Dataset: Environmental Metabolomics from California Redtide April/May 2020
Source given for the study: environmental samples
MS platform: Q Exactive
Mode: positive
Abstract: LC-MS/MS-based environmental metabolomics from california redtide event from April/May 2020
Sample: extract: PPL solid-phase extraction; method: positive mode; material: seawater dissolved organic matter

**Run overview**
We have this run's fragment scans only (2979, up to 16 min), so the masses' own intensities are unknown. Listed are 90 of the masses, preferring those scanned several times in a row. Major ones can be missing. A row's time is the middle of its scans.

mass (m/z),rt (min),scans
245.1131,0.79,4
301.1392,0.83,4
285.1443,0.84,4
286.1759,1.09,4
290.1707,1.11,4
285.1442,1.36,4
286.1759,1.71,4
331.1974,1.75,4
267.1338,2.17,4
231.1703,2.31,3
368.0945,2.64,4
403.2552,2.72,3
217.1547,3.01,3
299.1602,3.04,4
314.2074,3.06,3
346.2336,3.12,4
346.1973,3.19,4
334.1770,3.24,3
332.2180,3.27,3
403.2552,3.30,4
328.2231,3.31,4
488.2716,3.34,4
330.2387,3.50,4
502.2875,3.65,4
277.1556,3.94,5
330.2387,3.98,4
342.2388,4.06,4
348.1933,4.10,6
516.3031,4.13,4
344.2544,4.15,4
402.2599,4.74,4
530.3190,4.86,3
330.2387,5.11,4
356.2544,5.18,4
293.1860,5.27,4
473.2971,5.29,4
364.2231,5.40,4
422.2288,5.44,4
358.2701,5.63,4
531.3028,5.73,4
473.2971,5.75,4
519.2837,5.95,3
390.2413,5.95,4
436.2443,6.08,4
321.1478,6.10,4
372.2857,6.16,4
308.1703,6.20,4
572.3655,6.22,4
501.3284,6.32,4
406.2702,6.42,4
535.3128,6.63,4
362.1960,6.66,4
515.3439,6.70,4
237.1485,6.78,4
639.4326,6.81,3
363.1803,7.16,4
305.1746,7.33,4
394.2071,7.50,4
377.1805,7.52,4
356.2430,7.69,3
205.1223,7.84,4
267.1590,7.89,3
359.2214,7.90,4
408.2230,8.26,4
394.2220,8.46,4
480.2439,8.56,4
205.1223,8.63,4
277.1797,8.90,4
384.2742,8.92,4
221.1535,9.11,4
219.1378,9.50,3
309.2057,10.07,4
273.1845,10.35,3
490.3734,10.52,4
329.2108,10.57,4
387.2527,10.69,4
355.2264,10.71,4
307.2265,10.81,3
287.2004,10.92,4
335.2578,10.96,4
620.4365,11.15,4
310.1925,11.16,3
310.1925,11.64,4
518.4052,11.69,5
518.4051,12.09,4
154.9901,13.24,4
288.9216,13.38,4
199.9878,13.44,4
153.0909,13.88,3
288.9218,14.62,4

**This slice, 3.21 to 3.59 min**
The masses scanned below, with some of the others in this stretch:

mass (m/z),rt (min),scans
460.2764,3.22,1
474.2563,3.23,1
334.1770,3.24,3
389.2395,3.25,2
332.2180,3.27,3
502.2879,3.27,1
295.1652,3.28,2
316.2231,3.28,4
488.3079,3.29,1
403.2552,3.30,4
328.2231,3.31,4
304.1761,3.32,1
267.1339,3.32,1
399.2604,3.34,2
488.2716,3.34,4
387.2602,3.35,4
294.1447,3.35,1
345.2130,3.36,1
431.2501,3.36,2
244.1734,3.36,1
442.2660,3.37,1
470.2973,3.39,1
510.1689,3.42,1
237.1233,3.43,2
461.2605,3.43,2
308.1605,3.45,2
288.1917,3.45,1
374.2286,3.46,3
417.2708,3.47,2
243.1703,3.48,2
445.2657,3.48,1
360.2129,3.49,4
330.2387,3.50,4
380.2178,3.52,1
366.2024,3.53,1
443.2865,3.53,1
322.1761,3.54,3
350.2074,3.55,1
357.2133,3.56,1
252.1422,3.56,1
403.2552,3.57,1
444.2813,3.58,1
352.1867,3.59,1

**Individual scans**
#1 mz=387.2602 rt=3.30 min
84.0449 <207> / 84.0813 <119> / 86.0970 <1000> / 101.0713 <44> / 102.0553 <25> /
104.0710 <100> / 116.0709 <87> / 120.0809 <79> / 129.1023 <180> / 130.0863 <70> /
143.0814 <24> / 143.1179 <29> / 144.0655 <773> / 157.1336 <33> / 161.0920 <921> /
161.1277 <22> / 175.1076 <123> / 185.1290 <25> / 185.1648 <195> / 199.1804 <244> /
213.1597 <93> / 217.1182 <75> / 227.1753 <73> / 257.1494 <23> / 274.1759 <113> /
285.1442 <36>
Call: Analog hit: isoleucylisoleucyllysine | CCC(C)C(N)C(=O)NC(C(=O)NC(CCCCN)C(=O)O)C(C)CC | [M+H]+ | delta +13.9793 | +O -H2. That gives C18H34N4O5 ([M+H]+). Suggests CH2 oxidized to a carbonyl. The link is tentative.
Peak formulas, by exact mass: m/z 274.1759 C12H24N3O4+; m/z 227.1753 C12H23N2O2+; m/z 213.1597 C11H21N2O2+; m/z 199.1804 C11H23N2O+; m/z 161.0920 C6H13N2O3+; m/z 144.0655 C6H10NO3+; m/z 143.0814 C6H11N2O2+; m/z 130.0863 C6H12NO2+; m/z 129.1023 C6H13N2O+; m/z 120.0809 C8H10N+; m/z 116.0709 C5H10NO2+; m/z 102.0553 C4H8NO2+; m/z 86.0970 C5H12N+; m/z 84.0813 C5H10N+; m/z 84.0449 C4H6NO+

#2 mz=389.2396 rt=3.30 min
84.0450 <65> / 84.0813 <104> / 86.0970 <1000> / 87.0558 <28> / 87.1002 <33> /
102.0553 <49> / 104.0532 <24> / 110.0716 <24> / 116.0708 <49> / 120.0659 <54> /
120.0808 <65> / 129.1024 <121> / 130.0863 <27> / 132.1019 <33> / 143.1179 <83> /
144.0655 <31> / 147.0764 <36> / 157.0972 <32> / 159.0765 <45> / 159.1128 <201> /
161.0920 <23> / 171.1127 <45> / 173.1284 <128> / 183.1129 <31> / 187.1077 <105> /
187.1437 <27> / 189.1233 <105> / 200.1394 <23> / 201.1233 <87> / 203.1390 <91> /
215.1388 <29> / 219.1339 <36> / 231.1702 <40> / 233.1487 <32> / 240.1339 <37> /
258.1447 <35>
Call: Likely formula C17H32N4O6 ([M+H]+, ion C17H33N4O6+). Estimated probability 0.94.
Peak formulas, by exact mass: m/z 203.1390 C9H19N2O3+; m/z 201.1233 C9H17N2O3+; m/z 189.1233 C8H17N2O3+; m/z 187.1077 C8H15N2O3+; m/z 173.1284 C8H17N2O2+; m/z 171.1127 C8H15N2O2+; m/z 159.1128 C7H15N2O2+; m/z 159.0765 C6H11N2O3+; m/z 143.1179 C7H15N2O+; m/z 129.1024 C6H13N2O+; m/z 120.0808 C8H10N+; m/z 120.0659 C4H10NO3+; m/z 116.0708 C5H10NO2+; m/z 102.0553 C4H8NO2+; m/z 86.0970 C5H12N+; m/z 84.0813 C5H10N+; m/z 84.0450 C4H6NO+

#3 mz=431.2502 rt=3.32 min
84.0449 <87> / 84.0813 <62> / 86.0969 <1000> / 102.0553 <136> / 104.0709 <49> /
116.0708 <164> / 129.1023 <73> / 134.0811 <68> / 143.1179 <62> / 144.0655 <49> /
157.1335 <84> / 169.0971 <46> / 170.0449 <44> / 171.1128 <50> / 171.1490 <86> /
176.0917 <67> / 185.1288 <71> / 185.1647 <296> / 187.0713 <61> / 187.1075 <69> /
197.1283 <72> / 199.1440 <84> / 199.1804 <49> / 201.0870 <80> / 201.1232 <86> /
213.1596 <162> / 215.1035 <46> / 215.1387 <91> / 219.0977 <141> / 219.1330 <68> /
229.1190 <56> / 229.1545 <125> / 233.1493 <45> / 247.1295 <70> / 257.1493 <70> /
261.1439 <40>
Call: Likely formula C19H34N4O7 ([M+H]+, ion C19H35N4O7+). Estimated probability 0.93.
Peak formulas, by exact mass: m/z 261.1439 C11H21N2O5+; m/z 257.1493 C12H21N2O4+; m/z 247.1295 C10H19N2O5+; m/z 233.1493 C10H21N2O4+; m/z 229.1545 C11H21N2O3+; m/z 229.1190 C10H17N2O4+; m/z 219.0977 C8H15N2O5+; m/z 215.1387 C10H19N2O3+; m/z 215.1035 C9H15N2O4+; m/z 213.1596 C11H21N2O2+; m/z 201.1232 C9H17N2O3+; m/z 201.0870 C8H13N2O4+; m/z 199.1804 C11H23N2O+; m/z 199.1440 C10H19N2O2+; m/z 197.1283 C10H17N2O2+; m/z 187.1075 C8H15N2O3+; m/z 187.0713 C7H11N2O4+; m/z 185.1647 C10H21N2O+; m/z 185.1288 C9H17N2O2+; m/z 176.0917 C7H14NO4+; m/z 171.1490 C9H19N2O+; m/z 171.1128 C8H15N2O2+; m/z 170.0449 C7H8NO4+; m/z 169.0971 C8H13N2O2+; m/z 157.1335 C8H17N2O+; m/z 144.0655 C6H10NO3+; m/z 143.1179 C7H15N2O+; m/z 134.0811 C5H12NO3+; m/z 129.1023 C6H13N2O+; m/z 116.0708 C5H10NO2+; m/z 104.0709 C4H10NO2+; m/z 102.0553 C4H8NO2+; m/z 86.0969 C5H12N+; m/z 84.0813 C5H10N+; m/z 84.0449 C4H6NO+

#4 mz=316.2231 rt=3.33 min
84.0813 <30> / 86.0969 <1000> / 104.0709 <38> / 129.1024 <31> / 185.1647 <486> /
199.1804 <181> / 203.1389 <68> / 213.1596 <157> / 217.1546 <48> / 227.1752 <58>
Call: Likely formula C15H29N3O4 ([M+H]+, ion C15H30N3O4+). Estimated probability 0.99.
Peak formulas, by exact mass: m/z 227.1752 C12H23N2O2+; m/z 217.1546 C10H21N2O3+; m/z 213.1596 C11H21N2O2+; m/z 203.1389 C9H19N2O3+; m/z 199.1804 C11H23N2O+; m/z 185.1647 C10H21N2O+; m/z 86.0969 C5H12N+

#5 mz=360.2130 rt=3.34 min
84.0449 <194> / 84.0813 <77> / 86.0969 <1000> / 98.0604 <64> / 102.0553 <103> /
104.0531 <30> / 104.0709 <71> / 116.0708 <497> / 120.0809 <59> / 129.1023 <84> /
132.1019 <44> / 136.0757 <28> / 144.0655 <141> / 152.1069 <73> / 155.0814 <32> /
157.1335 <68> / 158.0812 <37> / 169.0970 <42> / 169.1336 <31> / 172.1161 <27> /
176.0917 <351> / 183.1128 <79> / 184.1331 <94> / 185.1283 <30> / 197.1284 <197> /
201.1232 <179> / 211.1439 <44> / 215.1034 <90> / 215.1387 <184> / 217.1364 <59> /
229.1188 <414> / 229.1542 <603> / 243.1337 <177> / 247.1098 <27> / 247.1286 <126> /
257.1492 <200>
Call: Likely formula C16H29N3O6 ([M+H]+, ion C16H30N3O6+). Estimated probability 0.93.
Peak formulas, by exact mass: m/z 257.1492 C12H21N2O4+; m/z 247.1286 C10H19N2O5+; m/z 243.1337 C11H19N2O4+; m/z 229.1542 C11H21N2O3+; m/z 229.1188 C10H17N2O4+; m/z 215.1387 C10H19N2O3+; m/z 215.1034 C9H15N2O4+; m/z 211.1439 C11H19N2O2+; m/z 201.1232 C9H17N2O3+; m/z 197.1284 C10H17N2O2+; m/z 184.1331 C10H18NO2+; m/z 183.1128 C9H15N2O2+; m/z 176.0917 C7H14NO4+; m/z 169.0970 C8H13N2O2+; m/z 157.1335 C8H17N2O+; m/z 152.1069 C9H14NO+; m/z 144.0655 C6H10NO3+; m/z 132.1019 C6H14NO2+; m/z 129.1023 C6H13N2O+; m/z 120.0809 C8H10N+; m/z 116.0708 C5H10NO2+; m/z 104.0709 C4H10NO2+; m/z 102.0553 C4H8NO2+; m/z 98.0604 C5H8NO+; m/z 86.0969 C5H12N+; m/z 84.0813 C5H10N+; m/z 84.0449 C4H6NO+

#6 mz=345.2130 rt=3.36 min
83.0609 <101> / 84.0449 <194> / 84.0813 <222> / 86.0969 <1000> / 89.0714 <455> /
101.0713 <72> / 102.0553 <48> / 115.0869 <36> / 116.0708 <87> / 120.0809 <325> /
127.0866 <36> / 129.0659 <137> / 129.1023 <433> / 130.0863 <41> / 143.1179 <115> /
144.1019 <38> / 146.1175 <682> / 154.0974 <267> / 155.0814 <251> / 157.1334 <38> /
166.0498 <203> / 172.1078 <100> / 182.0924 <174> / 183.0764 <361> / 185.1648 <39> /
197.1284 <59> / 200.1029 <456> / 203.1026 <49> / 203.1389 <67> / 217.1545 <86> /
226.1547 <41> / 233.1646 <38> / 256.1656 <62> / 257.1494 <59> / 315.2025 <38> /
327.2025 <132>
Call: Likely formula C15H28N4O5 ([M+H]+, ion C15H29N4O5+). Estimated probability 1.00. Likely class: Polypeptides.
Peak formulas, by exact mass: m/z 327.2025 C15H27N4O4+; m/z 257.1494 C12H21N2O4+; m/z 256.1656 C12H22N3O3+; m/z 226.1547 C11H20N3O2+; m/z 217.1545 C10H21N2O3+; m/z 203.1389 C9H19N2O3+; m/z 203.1026 C8H15N2O4+; m/z 200.1029 C8H14N3O3+; m/z 197.1284 C10H17N2O2+; m/z 183.0764 C8H11N2O3+; m/z 182.0924 C8H12N3O2+; m/z 172.1078 C7H14N3O2+; m/z 166.0498 C8H8NO3+; m/z 155.0814 C7H11N2O2+; m/z 154.0974 C7H12N3O+; m/z 146.1175 C7H16NO2+; m/z 143.1179 C7H15N2O+; m/z 130.0863 C6H12NO2+; m/z 129.1023 C6H13N2O+; m/z 129.0659 C5H9N2O2+; m/z 120.0809 C8H10N+; m/z 116.0708 C5H10NO2+; m/z 102.0553 C4H8NO2+; m/z 101.0713 C4H9N2O+; m/z 89.0714 C3H9N2O+; m/z 86.0969 C5H12N+; m/z 84.0813 C5H10N+; m/z 84.0449 C4H6NO+; m/z 83.0609 C4H7N2+

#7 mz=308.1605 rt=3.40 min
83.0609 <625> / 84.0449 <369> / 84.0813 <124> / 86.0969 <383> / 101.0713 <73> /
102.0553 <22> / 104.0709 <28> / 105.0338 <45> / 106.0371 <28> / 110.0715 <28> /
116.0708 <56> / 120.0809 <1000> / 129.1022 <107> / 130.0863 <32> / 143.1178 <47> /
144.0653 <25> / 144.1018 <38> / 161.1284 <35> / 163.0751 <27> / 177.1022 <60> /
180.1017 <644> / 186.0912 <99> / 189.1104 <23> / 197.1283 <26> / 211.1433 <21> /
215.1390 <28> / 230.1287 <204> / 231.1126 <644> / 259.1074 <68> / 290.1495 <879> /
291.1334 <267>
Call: Likely formula C15H21N3O4 ([M+H]+, ion C15H22N3O4+). Estimated probability 0.99.
Peak formulas, by exact mass: m/z 291.1334 C15H19N2O4+; m/z 290.1495 C15H20N3O3+; m/z 259.1074 C14H15N2O3+; m/z 231.1126 C13H15N2O2+; m/z 230.1287 C13H16N3O+; m/z 186.0912 C12H12NO+; m/z 180.1017 C10H14NO2+; m/z 177.1022 C10H13N2O+; m/z 143.1178 C7H15N2O+; m/z 129.1022 C6H13N2O+; m/z 120.0809 C8H10N+; m/z 116.0708 C5H10NO2+; m/z 105.0338 C7H5O+; m/z 101.0713 C4H9N2O+; m/z 86.0969 C5H12N+; m/z 84.0813 C5H10N+; m/z 84.0449 C4H6NO+; m/z 83.0609 C4H7N2+
Possible structures for C15H21N3O4 [M+H]+ (probability): COC(=O)C(Cc1ccccc1)NC(=O)C(N)CCC(N)=O (in silico): 21%; other: 79%

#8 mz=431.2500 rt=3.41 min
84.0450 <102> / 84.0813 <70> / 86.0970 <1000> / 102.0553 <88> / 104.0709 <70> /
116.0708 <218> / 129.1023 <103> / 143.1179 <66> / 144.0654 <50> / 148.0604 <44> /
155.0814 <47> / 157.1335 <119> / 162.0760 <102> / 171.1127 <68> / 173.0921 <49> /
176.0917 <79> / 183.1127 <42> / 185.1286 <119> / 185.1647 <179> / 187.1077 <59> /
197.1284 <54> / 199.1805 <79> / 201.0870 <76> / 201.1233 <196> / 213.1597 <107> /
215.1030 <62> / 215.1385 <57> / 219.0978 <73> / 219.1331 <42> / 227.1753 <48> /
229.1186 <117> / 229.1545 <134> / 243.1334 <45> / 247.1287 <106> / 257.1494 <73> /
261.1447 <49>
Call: Likely formula C19H34N4O7 ([M+H]+, ion C19H35N4O7+). Estimated probability 0.93.
Peak formulas, by exact mass: m/z 261.1447 C11H21N2O5+; m/z 257.1494 C12H21N2O4+; m/z 247.1287 C10H19N2O5+; m/z 243.1334 C11H19N2O4+; m/z 229.1545 C11H21N2O3+; m/z 229.1186 C10H17N2O4+; m/z 227.1753 C12H23N2O2+; m/z 219.0978 C8H15N2O5+; m/z 215.1385 C10H19N2O3+; m/z 215.1030 C9H15N2O4+; m/z 213.1597 C11H21N2O2+; m/z 201.1233 C9H17N2O3+; m/z 201.0870 C8H13N2O4+; m/z 199.1805 C11H23N2O+; m/z 197.1284 C10H17N2O2+; m/z 187.1077 C8H15N2O3+; m/z 185.1647 C10H21N2O+; m/z 185.1286 C9H17N2O2+; m/z 183.1127 C9H15N2O2+; m/z 176.0917 C7H14NO4+; m/z 173.0921 C7H13N2O3+; m/z 171.1127 C8H15N2O2+; m/z 162.0760 C6H12NO4+; m/z 157.1335 C8H17N2O+; m/z 155.0814 C7H11N2O2+; m/z 148.0604 C5H10NO4+; m/z 144.0654 C6H10NO3+; m/z 143.1179 C7H15N2O+; m/z 129.1023 C6H13N2O+; m/z 116.0708 C5H10NO2+; m/z 104.0709 C4H10NO2+; m/z 102.0553 C4H8NO2+; m/z 86.0970 C5H12N+; m/z 84.0813 C5H10N+; m/z 84.0450 C4H6NO+

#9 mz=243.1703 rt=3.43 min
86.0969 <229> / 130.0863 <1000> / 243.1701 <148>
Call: Likely formula C12H22N2O3 ([M+H]+, ion C12H23N2O3+). Estimated probability 0.93.
Peak formulas, by exact mass: m/z 243.1701 C12H23N2O3+ (precursor); m/z 130.0863 C6H12NO2+; m/z 86.0969 C5H12N+

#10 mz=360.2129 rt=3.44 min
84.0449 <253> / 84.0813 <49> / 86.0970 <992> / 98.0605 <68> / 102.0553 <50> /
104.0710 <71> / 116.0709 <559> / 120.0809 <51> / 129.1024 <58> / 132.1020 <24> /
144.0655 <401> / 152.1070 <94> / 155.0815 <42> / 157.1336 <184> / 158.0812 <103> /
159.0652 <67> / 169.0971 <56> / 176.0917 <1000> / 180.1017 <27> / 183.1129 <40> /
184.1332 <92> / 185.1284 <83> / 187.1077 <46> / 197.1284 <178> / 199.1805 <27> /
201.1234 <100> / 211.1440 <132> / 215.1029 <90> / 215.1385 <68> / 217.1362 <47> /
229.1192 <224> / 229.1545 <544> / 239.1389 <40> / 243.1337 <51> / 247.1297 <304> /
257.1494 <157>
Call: Likely formula C16H29N3O6 ([M+H]+, ion C16H30N3O6+). Estimated probability 0.94.
Peak formulas, by exact mass: m/z 257.1494 C12H21N2O4+; m/z 247.1297 C10H19N2O5+; m/z 243.1337 C11H19N2O4+; m/z 239.1389 C12H19N2O3+; m/z 229.1545 C11H21N2O3+; m/z 229.1192 C10H17N2O4+; m/z 215.1385 C10H19N2O3+; m/z 215.1029 C9H15N2O4+; m/z 211.1440 C11H19N2O2+; m/z 201.1234 C9H17N2O3+; m/z 197.1284 C10H17N2O2+; m/z 187.1077 C8H15N2O3+; m/z 185.1284 C9H17N2O2+; m/z 184.1332 C10H18NO2+; m/z 176.0917 C7H14NO4+; m/z 169.0971 C8H13N2O2+; m/z 159.0652 C7H11O4+; m/z 158.0812 C7H12NO3+; m/z 157.1336 C8H17N2O+; m/z 155.0815 C7H11N2O2+; m/z 152.1070 C9H14NO+; m/z 144.0655 C6H10NO3+; m/z 129.1024 C6H13N2O+; m/z 120.0809 C8H10N+; m/z 116.0709 C5H10NO2+; m/z 104.0710 C4H10NO2+; m/z 102.0553 C4H8NO2+; m/z 98.0605 C5H8NO+; m/z 86.0970 C5H12N+; m/z 84.0813 C5H10N+; m/z 84.0449 C4H6NO+

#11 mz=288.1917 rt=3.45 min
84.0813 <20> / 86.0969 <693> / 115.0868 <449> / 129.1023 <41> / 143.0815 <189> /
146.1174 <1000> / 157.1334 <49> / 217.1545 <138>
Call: Likely formula C13H25N3O4 ([M+H]+, ion C13H26N3O4+). Estimated probability 1.00.
Peak formulas, by exact mass: m/z 217.1545 C10H21N2O3+; m/z 157.1334 C8H17N2O+; m/z 146.1174 C7H16NO2+; m/z 143.0815 C6H11N2O2+; m/z 129.1023 C6H13N2O+; m/z 115.0868 C5H11N2O+; m/z 86.0969 C5H12N+
Possible structures for C13H25N3O4 [M+H]+ (probability): COC(=O)C(CC(C)C)NC(=O)C(C)NC(=O)C(C)N (in silico): 12%; CCC(C)C(NC(=O)C(C)NC(=O)C(C)N)C(=O)OC (in silico): 4%; other: 84%

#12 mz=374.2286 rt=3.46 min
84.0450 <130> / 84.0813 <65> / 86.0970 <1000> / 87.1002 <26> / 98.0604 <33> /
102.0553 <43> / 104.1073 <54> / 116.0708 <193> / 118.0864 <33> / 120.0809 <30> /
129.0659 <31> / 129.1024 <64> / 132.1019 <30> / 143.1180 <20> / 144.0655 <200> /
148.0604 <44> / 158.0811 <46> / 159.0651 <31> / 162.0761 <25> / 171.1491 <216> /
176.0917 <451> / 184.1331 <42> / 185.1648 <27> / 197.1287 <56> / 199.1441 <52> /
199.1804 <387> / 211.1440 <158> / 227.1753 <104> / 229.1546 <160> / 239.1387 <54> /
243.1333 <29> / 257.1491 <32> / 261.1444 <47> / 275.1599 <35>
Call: Likely formula C17H31N3O6 ([M+H]+, ion C17H32N3O6+). Estimated probability 0.99.
Peak formulas, by exact mass: m/z 261.1444 C11H21N2O5+; m/z 239.1387 C12H19N2O3+; m/z 229.1546 C11H21N2O3+; m/z 227.1753 C12H23N2O2+; m/z 211.1440 C11H19N2O2+; m/z 199.1804 C11H23N2O+; m/z 199.1441 C10H19N2O2+; m/z 197.1287 C10H17N2O2+; m/z 184.1331 C10H18NO2+; m/z 176.0917 C7H14NO4+; m/z 171.1491 C9H19N2O+; m/z 158.0811 C7H12NO3+; m/z 148.0604 C5H10NO4+; m/z 144.0655 C6H10NO3+; m/z 129.1024 C6H13N2O+; m/z 116.0708 C5H10NO2+; m/z 104.1073 C5H14NO+; m/z 102.0553 C4H8NO2+; m/z 86.0970 C5H12N+; m/z 84.0813 C5H10N+; m/z 84.0450 C4H6NO+

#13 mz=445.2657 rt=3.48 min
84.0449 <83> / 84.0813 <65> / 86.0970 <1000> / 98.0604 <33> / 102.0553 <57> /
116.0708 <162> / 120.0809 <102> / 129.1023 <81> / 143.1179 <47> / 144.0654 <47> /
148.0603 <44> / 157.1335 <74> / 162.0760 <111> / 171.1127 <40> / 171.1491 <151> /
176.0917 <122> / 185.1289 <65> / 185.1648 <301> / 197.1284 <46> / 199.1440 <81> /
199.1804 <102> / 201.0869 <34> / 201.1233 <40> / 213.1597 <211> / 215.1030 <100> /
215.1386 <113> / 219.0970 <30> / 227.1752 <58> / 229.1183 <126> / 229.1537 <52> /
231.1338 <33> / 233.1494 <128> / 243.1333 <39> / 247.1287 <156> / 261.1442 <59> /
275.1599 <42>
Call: Likely formula C20H36N4O7 ([M+H]+, ion C20H37N4O7+). Estimated probability 0.81.
Peak formulas, by exact mass: m/z 275.1599 C12H23N2O5+; m/z 261.1442 C11H21N2O5+; m/z 247.1287 C10H19N2O5+; m/z 233.1494 C10H21N2O4+; m/z 229.1183 C10H17N2O4+; m/z 227.1752 C12H23N2O2+; m/z 215.1386 C10H19N2O3+; m/z 215.1030 C9H15N2O4+; m/z 213.1597 C11H21N2O2+; m/z 199.1804 C11H23N2O+; m/z 199.1440 C10H19N2O2+; m/z 197.1284 C10H17N2O2+; m/z 185.1648 C10H21N2O+; m/z 185.1289 C9H17N2O2+; m/z 176.0917 C7H14NO4+; m/z 171.1491 C9H19N2O+; m/z 171.1127 C8H15N2O2+; m/z 162.0760 C6H12NO4+; m/z 157.1335 C8H17N2O+; m/z 148.0603 C5H10NO4+; m/z 144.0654 C6H10NO3+; m/z 143.1179 C7H15N2O+; m/z 129.1023 C6H13N2O+; m/z 120.0809 C8H10N+; m/z 116.0708 C5H10NO2+; m/z 102.0553 C4H8NO2+; m/z 86.0970 C5H12N+; m/z 84.0813 C5H10N+; m/z 84.0449 C4H6NO+

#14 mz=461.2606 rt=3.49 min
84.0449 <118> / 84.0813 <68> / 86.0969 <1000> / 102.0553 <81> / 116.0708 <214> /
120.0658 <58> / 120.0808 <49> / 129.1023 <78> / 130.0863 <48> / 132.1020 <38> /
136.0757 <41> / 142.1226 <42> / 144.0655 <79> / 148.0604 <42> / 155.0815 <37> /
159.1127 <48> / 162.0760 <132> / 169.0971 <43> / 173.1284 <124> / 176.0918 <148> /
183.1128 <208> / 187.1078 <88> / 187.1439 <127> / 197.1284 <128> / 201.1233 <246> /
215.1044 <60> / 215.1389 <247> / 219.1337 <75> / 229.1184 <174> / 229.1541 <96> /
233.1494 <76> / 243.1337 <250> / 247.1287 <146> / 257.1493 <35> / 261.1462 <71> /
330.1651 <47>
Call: Likely formula C20H36N4O8 ([M+H]+, ion C20H37N4O8+). Estimated probability 0.95.
Peak formulas, by exact mass: m/z 247.1287 C10H19N2O5+; m/z 243.1337 C11H19N2O4+; m/z 233.1494 C10H21N2O4+; m/z 229.1541 C11H21N2O3+; m/z 229.1184 C10H17N2O4+; m/z 219.1337 C9H19N2O4+; m/z 215.1389 C10H19N2O3+; m/z 201.1233 C9H17N2O3+; m/z 197.1284 C10H17N2O2+; m/z 187.1439 C9H19N2O2+; m/z 187.1078 C8H15N2O3+; m/z 183.1128 C9H15N2O2+; m/z 176.0918 C7H14NO4+; m/z 173.1284 C8H17N2O2+; m/z 169.0971 C8H13N2O2+; m/z 162.0760 C6H12NO4+; m/z 159.1127 C7H15N2O2+; m/z 148.0604 C5H10NO4+; m/z 144.0655 C6H10NO3+; m/z 142.1226 C8H16NO+; m/z 136.0757 C8H10NO+; m/z 130.0863 C6H12NO2+; m/z 129.1023 C6H13N2O+; m/z 120.0808 C8H10N+; m/z 120.0658 C4H10NO3+; m/z 116.0708 C5H10NO2+; m/z 102.0553 C4H8NO2+; m/z 86.0969 C5H12N+; m/z 84.0813 C5H10N+; m/z 84.0449 C4H6NO+

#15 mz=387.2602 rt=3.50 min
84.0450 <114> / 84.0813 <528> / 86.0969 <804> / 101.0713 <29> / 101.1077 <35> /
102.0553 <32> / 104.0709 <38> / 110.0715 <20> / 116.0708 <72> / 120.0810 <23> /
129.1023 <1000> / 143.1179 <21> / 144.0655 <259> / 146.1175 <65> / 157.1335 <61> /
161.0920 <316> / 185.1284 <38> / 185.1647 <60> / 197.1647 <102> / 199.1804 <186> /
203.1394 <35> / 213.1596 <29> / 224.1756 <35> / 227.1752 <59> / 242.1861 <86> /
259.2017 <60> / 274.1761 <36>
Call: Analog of isoleucylisoleucyllysine (CCC(C)C(N)C(=O)NC(C(=O)NC(CCCCN)C(=O)O)C(C)CC); mass difference +13.9793, +O -H2. Ion C18H35N4O5+, neutral C18H34N4O5. Most simply CH2 oxidized to a carbonyl, position undetermined. The formula is firmer than the structure.
Peak formulas, by exact mass: m/z 274.1761 C12H24N3O4+; m/z 242.1861 C12H24N3O2+; m/z 227.1752 C12H23N2O2+; m/z 213.1596 C11H21N2O2+; m/z 199.1804 C11H23N2O+; m/z 161.0920 C6H13N2O3+; m/z 144.0655 C6H10NO3+; m/z 129.1023 C6H13N2O+; m/z 120.0810 C8H10N+; m/z 116.0708 C5H10NO2+; m/z 110.0715 C5H8N3+; m/z 102.0553 C4H8NO2+; m/z 101.1077 C5H13N2+; m/z 86.0969 C5H12N+; m/z 84.0813 C5H10N+; m/z 84.0450 C4H6NO+

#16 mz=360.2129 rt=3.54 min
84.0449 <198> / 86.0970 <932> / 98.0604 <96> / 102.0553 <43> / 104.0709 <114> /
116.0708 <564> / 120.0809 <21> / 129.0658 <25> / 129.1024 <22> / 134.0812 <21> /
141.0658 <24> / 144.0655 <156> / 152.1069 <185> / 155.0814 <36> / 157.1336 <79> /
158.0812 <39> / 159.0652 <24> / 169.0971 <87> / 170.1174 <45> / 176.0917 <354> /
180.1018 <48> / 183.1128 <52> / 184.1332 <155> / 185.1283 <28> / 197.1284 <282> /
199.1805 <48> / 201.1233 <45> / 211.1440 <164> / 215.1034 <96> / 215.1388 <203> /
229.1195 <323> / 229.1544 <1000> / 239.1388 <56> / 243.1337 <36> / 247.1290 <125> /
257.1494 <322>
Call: Likely formula C16H29N3O6 ([M+H]+, ion C16H30N3O6+). Estimated probability 0.94.
Peak formulas, by exact mass: m/z 257.1494 C12H21N2O4+; m/z 247.1290 C10H19N2O5+; m/z 239.1388 C12H19N2O3+; m/z 229.1544 C11H21N2O3+; m/z 229.1195 C10H17N2O4+; m/z 215.1388 C10H19N2O3+; m/z 215.1034 C9H15N2O4+; m/z 211.1440 C11H19N2O2+; m/z 201.1233 C9H17N2O3+; m/z 199.1805 C11H23N2O+; m/z 197.1284 C10H17N2O2+; m/z 184.1332 C10H18NO2+; m/z 183.1128 C9H15N2O2+; m/z 180.1018 C10H14NO2+; m/z 176.0917 C7H14NO4+; m/z 170.1174 C9H16NO2+; m/z 169.0971 C8H13N2O2+; m/z 157.1336 C8H17N2O+; m/z 152.1069 C9H14NO+; m/z 144.0655 C6H10NO3+; m/z 116.0708 C5H10NO2+; m/z 104.0709 C4H10NO2+; m/z 102.0553 C4H8NO2+; m/z 98.0604 C5H8NO+; m/z 86.0970 C5H12N+; m/z 84.0449 C4H6NO+

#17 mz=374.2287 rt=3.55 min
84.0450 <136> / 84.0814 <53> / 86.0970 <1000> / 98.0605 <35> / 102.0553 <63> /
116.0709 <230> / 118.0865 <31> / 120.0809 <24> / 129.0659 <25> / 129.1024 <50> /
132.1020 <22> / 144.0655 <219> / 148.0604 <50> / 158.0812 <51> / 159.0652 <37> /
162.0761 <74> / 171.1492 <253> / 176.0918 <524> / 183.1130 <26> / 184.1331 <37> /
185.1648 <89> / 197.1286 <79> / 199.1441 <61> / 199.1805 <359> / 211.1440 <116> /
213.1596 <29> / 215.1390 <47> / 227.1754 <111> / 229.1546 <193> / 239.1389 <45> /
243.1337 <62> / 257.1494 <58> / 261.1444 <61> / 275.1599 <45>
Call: Likely formula C17H31N3O6 ([M+H]+, ion C17H32N3O6+). Estimated probability 0.99.
Peak formulas, by exact mass: m/z 275.1599 C12H23N2O5+; m/z 261.1444 C11H21N2O5+; m/z 257.1494 C12H21N2O4+; m/z 243.1337 C11H19N2O4+; m/z 239.1389 C12H19N2O3+; m/z 229.1546 C11H21N2O3+; m/z 227.1754 C12H23N2O2+; m/z 215.1390 C10H19N2O3+; m/z 211.1440 C11H19N2O2+; m/z 199.1805 C11H23N2O+; m/z 199.1441 C10H19N2O2+; m/z 197.1286 C10H17N2O2+; m/z 185.1648 C10H21N2O+; m/z 176.0918 C7H14NO4+; m/z 171.1492 C9H19N2O+; m/z 162.0761 C6H12NO4+; m/z 158.0812 C7H12NO3+; m/z 148.0604 C5H10NO4+; m/z 144.0655 C6H10NO3+; m/z 129.1024 C6H13N2O+; m/z 116.0709 C5H10NO2+; m/z 102.0553 C4H8NO2+; m/z 86.0970 C5H12N+; m/z 84.0814 C5H10N+; m/z 84.0450 C4H6NO+

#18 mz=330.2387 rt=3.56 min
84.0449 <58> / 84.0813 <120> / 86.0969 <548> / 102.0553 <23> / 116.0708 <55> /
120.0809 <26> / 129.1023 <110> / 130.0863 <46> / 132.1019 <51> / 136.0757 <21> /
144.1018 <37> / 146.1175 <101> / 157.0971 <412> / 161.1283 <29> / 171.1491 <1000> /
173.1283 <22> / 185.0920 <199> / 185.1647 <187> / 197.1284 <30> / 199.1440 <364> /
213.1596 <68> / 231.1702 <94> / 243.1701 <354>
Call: Likely formula C16H31N3O4 ([M+H]+, ion C16H32N3O4+). Estimated probability 1.00.
Peak formulas, by exact mass: m/z 243.1701 C12H23N2O3+; m/z 231.1702 C11H23N2O3+; m/z 213.1596 C11H21N2O2+; m/z 199.1440 C10H19N2O2+; m/z 185.1647 C10H21N2O+; m/z 185.0920 C8H13N2O3+; m/z 171.1491 C9H19N2O+; m/z 157.0971 C7H13N2O2+; m/z 146.1175 C7H16NO2+; m/z 132.1019 C6H14NO2+; m/z 130.0863 C6H12NO2+; m/z 129.1023 C6H13N2O+; m/z 116.0708 C5H10NO2+; m/z 86.0969 C5H12N+; m/z 84.0813 C5H10N+; m/z 84.0449 C4H6NO+

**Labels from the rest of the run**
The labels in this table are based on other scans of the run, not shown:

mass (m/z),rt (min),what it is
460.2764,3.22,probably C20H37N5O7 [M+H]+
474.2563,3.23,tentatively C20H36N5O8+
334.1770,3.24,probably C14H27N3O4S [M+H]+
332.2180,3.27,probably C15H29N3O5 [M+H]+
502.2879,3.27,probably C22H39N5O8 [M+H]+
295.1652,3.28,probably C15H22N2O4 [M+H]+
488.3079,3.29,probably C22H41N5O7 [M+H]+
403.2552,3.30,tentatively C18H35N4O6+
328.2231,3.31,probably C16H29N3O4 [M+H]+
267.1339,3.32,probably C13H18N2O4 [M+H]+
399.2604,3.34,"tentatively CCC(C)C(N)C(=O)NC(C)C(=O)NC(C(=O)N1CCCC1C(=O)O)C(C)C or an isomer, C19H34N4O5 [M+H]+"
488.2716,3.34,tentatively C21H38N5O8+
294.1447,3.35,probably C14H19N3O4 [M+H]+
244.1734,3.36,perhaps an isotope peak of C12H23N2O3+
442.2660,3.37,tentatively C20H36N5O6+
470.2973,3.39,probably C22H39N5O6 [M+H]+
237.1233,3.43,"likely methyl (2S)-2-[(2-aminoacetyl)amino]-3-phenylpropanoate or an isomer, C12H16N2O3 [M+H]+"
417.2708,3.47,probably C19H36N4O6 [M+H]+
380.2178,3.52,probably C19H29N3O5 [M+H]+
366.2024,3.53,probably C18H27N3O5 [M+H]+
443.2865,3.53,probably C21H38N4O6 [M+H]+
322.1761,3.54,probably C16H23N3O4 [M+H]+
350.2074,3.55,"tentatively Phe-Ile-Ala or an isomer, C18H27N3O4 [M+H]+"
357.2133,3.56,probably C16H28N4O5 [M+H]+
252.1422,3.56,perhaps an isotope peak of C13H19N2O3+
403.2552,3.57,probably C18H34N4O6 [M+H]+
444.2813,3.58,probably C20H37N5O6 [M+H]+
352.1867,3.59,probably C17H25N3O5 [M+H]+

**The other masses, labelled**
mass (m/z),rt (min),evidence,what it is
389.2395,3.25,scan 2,probably C17H32N4O6 [M+H]+
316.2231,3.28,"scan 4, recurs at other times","probably C15H29N3O4 [M+H]+ (perhaps background, or a peak's tail)"
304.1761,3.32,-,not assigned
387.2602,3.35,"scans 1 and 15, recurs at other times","probably C18H34N4O5 [M+H]+ (perhaps background, or a peak's tail)"
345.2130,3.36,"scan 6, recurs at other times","probably C15H28N4O5 [M+H]+ (perhaps background, or a peak's tail)"
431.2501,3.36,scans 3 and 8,probably C19H34N4O7 [M+H]+
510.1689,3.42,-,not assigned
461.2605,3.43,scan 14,probably C20H36N4O8 [M+H]+
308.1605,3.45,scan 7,probably C15H21N3O4 [M+H]+
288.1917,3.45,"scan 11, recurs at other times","probably C13H25N3O4 [M+H]+ (perhaps background, or a peak's tail)"
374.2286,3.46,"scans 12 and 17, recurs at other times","probably C17H31N3O6 [M+H]+ (perhaps background, or a peak's tail)"
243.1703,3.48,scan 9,probably C12H22N2O3 [M+H]+
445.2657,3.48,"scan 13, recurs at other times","probably C20H36N4O7 [M+H]+ (perhaps background, or a peak's tail)"
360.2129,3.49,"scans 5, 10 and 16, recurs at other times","probably C16H29N3O6 [M+H]+ (perhaps background, or a peak's tail)"
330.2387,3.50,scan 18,probably C16H31N3O4 [M+H]+